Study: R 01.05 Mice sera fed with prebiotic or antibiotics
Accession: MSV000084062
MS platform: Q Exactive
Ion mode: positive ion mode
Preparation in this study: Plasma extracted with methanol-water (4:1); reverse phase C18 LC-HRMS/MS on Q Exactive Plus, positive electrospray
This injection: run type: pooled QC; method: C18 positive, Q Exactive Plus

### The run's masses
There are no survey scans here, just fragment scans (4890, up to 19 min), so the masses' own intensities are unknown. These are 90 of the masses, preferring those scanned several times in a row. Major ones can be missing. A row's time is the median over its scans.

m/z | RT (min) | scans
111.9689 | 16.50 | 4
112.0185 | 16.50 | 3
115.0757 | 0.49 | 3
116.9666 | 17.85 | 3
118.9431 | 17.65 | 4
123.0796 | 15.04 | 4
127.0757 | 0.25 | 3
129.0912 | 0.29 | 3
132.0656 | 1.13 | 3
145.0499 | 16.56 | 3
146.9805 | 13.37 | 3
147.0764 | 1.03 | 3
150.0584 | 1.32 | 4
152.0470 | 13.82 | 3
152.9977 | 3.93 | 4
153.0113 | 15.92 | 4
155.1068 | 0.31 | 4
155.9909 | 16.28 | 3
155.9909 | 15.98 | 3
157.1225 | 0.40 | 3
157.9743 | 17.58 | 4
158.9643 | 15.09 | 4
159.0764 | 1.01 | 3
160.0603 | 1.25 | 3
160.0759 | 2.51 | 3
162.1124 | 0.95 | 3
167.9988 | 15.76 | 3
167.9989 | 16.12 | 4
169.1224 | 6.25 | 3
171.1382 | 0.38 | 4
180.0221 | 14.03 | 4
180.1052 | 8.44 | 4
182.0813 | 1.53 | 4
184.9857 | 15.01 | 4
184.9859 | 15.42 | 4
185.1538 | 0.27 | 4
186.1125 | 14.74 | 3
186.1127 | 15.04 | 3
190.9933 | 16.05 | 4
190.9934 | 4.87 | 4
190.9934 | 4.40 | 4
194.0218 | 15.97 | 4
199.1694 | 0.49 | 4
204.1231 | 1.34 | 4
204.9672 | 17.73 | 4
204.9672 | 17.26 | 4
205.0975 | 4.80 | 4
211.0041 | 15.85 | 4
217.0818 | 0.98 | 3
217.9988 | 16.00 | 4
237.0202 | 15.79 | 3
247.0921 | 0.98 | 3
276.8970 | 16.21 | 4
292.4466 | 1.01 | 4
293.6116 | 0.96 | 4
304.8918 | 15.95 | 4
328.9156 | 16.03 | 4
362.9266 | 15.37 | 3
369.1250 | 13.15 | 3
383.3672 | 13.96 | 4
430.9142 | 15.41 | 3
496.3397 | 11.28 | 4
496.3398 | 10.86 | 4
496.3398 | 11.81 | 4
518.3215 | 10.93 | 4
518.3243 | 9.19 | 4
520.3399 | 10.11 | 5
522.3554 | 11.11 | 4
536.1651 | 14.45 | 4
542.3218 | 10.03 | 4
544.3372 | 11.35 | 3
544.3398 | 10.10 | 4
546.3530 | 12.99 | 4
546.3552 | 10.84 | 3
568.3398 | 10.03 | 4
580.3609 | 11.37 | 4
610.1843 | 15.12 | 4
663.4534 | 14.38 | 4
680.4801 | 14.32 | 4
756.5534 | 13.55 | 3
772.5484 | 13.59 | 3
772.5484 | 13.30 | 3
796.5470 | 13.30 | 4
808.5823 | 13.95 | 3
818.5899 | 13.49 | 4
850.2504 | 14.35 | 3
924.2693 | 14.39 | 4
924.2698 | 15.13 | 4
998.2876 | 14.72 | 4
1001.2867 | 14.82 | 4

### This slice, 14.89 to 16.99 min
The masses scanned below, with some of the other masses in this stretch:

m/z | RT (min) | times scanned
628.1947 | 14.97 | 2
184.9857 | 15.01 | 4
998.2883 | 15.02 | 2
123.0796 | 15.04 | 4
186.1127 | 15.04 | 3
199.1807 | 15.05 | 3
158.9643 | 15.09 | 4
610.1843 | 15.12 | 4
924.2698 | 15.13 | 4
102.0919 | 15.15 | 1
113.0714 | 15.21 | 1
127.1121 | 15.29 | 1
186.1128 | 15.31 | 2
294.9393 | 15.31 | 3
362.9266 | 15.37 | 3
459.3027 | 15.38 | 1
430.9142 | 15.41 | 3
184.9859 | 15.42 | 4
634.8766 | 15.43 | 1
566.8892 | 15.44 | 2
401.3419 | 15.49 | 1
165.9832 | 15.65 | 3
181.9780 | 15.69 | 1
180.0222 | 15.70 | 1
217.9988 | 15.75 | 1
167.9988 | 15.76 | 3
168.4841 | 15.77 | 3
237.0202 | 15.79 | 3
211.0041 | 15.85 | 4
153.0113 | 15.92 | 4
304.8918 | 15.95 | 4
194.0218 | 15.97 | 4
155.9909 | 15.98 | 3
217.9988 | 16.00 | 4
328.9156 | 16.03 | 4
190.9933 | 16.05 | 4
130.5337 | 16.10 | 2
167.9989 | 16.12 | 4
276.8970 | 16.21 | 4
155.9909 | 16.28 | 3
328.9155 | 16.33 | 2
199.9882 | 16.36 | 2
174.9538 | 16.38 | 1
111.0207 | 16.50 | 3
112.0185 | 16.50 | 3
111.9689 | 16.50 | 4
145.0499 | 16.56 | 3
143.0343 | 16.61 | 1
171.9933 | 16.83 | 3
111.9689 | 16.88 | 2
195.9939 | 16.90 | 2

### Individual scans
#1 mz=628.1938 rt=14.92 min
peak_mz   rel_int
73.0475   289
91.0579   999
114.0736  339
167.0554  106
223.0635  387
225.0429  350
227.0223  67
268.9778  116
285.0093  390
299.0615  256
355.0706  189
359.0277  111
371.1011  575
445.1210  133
Likely siloxane background ion. (p = 0.95)

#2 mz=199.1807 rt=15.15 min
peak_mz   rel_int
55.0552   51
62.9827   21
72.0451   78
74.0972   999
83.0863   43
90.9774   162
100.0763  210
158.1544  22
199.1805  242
Peaks explained: 100.0763 C5H10NO+, 74.0972 C4H12N+, 72.0451 C3H6NO+, 55.0552 C4H7+. Ion C11H23N2O+, likely [M+H]+ of C11H22N2O; structure open. (p = 0.94). Likely class: Organic carbonic acids and derivatives.
Candidates for C11H22N2O [M+H]+, with the chance of each: 3-cyclohexyl-1,1-diethylurea, CCN(CC)C(=O)NC1CCCCC1 (0.20) | other (0.80)

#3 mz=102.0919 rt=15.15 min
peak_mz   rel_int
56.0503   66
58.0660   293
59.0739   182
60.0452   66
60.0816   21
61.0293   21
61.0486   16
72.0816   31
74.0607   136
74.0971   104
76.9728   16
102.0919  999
Fragments: 74.0971 C4H12N+, 74.0607 C3H8NO+, 58.0660 C3H8N+, 56.0503 C3H6N+. Composition C5H12NO+; not identified further. (p = 0.97) Likely class: Organonitrogen compounds.

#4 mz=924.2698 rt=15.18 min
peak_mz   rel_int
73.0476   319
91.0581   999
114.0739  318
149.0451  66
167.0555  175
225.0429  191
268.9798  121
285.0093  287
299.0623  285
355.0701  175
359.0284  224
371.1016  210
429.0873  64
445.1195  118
Likely siloxane background ion. (p = 0.95)

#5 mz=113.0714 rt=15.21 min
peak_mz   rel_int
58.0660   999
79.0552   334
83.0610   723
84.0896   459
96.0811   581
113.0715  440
Ion C5H9N2O+, likely [M+H]+ of C5H8N2O; structure open. This scan alone may not settle the call. (p = 0.73).
Candidates for C5H8N2O [M+H]+, with the chance of each: 2H-pyrimidin-1-ylmethanol, OCN1C=CC=NC1 (0.20) | other (0.80)

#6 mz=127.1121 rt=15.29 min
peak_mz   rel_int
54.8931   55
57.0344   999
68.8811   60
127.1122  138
Best ion formula, uncertain: C8H15O+. (p = 0.55)

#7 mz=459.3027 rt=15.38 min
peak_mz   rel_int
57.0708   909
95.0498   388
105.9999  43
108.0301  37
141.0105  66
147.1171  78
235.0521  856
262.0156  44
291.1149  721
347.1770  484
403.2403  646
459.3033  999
Assigned product ions: 291.1149 C16H20O3P+, 235.0521 C12H12O3P+, 57.0708 C4H9+. Composition C28H44O3P+; not identified further. (p = 0.94) Likely class: Benzene and substituted derivatives.

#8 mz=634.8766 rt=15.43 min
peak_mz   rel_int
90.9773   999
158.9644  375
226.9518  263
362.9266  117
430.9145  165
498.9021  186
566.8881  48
Likely salt cluster ion. (p = 0.80)

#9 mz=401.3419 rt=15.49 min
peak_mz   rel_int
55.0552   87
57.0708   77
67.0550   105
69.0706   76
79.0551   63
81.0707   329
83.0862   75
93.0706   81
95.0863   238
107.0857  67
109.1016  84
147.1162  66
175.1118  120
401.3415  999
Peaks explained: 175.1118 C12H15O+, 95.0863 C7H11+, 81.0707 C6H9+. [M+H]+ of C27H44O2; a weak lead is 7-Oxocholesterol, CC(C)CCCC(C)C1CCC2C3C(=O)C=C4CC(O)CCC4(C)C3CCC12C or something close to it. (p = 0.60). Likely class: Steroids and steroid derivatives.
Candidates for C27H44O2 [M+H]+, with the chance of each: 7-Oxocholesterol, CC(C)CCCC(C)C1CCC2C3C(=O)C=C4CC(O)CCC4(C)C3CCC12C (0.24) | CCCCCCCCC1CCC2C3C(=O)C=C4CC(O)CCC4(C)C3CCC12C (0.06) | CC(C)CCCC(C)C1CCC2C3CC(O)=C4CC5OC5CC4(C)C3CCC12C (0.05) | CC(C)CCCC(C)C1CCC2C3C(=O)C=C4CCCC(O)C4(C)C3CCC12C (0.03) | CC(C)CCCC(C)C1CCC2C3CC(=O)C4=CC(O)CCC4(C)C3CCC12C (in silico) (0.03) | other (0.59)

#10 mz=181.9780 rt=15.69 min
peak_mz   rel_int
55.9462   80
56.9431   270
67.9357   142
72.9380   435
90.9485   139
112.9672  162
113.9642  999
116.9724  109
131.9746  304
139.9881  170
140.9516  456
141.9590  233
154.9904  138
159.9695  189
Likely inorganic or metal-containing ion. (p = 0.80)

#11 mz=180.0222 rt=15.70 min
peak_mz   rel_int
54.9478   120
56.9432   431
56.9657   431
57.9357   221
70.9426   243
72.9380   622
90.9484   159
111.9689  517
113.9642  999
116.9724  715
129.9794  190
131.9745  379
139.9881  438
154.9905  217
Likely inorganic or metal-containing ion. (p = 0.80)

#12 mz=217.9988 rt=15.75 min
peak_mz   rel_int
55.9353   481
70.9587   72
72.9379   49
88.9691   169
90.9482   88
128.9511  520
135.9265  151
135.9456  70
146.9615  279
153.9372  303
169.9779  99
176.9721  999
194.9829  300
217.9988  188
Likely inorganic or metal-containing ion. (p = 0.80)

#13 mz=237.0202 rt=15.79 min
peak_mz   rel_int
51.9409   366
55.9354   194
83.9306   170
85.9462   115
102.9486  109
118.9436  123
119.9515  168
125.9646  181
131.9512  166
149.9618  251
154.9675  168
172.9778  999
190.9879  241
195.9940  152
Likely inorganic or metal-containing ion. (p = 0.80)

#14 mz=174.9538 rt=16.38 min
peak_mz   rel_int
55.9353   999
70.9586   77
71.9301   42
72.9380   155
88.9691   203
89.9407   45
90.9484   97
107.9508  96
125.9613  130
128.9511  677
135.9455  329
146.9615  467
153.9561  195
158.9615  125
Likely inorganic or metal-containing ion. (p = 0.80)

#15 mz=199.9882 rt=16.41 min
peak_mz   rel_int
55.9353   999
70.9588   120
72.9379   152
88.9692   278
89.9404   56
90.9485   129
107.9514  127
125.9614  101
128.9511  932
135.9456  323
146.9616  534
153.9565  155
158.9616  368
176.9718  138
Likely inorganic or metal-containing ion. (p = 0.80)

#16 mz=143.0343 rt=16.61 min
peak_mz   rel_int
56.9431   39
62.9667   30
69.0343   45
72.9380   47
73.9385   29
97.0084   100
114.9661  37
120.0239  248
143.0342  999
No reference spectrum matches. No confident formula. Mass differences fit C2H2O3 to 69.0343.

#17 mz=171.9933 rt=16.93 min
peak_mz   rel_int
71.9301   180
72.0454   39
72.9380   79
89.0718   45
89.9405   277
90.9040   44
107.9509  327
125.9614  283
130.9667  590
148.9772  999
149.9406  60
Likely inorganic or metal-containing ion. (p = 0.80)

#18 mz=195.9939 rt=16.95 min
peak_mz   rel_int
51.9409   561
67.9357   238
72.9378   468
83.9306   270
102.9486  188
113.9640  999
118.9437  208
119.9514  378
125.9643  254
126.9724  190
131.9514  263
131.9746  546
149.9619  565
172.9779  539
Likely inorganic or metal-containing ion. (p = 0.80)

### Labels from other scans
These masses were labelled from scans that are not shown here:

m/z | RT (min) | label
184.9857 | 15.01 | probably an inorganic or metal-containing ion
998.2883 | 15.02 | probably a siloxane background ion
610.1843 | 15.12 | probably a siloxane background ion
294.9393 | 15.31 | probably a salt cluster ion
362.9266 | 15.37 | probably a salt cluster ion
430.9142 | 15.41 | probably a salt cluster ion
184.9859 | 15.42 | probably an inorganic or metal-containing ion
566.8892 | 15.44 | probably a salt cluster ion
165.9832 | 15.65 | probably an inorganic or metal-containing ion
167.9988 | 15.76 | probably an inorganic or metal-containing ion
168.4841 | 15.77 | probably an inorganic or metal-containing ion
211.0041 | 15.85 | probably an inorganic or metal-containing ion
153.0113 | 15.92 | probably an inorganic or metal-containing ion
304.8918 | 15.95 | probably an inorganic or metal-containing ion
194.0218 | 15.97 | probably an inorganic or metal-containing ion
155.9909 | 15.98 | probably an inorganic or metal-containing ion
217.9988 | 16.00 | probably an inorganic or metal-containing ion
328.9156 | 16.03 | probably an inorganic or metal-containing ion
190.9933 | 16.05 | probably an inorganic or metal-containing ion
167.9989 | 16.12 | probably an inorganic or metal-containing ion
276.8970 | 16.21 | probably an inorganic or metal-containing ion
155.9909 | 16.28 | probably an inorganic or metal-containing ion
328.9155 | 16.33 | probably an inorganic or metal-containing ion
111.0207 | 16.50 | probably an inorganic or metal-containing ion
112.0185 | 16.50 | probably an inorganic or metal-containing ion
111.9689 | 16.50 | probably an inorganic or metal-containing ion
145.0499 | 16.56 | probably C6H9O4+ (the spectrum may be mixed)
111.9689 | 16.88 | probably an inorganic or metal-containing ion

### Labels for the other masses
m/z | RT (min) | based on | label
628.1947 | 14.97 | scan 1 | probably a siloxane background ion
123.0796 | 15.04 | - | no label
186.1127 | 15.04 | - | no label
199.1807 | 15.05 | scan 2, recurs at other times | probably C11H22N2O [M+H]+ (perhaps background, or a peak's tail)
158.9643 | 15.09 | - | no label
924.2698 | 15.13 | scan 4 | probably a siloxane background ion
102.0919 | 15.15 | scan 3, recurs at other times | C5H12NO+ (perhaps background, or a peak's tail)
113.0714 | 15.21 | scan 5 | probably C5H8N2O [M+H]+
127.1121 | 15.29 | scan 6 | tentatively C8H15O+
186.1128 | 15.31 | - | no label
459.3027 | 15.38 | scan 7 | C28H44O3P+
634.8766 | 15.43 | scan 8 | probably a salt cluster ion
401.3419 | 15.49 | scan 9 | tentatively 7-Oxocholesterol or an isomer, C27H44O2 [M+H]+
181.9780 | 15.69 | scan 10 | probably an inorganic or metal-containing ion
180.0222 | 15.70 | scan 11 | probably an inorganic or metal-containing ion
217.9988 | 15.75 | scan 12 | probably an inorganic or metal-containing ion
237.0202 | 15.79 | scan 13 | probably an inorganic or metal-containing ion
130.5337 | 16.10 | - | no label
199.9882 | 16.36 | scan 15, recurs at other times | probably an inorganic or metal-containing ion (perhaps background, or a peak's tail)
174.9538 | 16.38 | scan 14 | probably an inorganic or metal-containing ion
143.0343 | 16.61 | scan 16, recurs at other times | no label (perhaps background, or a peak's tail)
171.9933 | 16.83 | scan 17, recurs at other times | probably an inorganic or metal-containing ion (perhaps background, or a peak's tail)
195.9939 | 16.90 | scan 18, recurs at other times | probably an inorganic or metal-containing ion (perhaps background, or a peak's tail)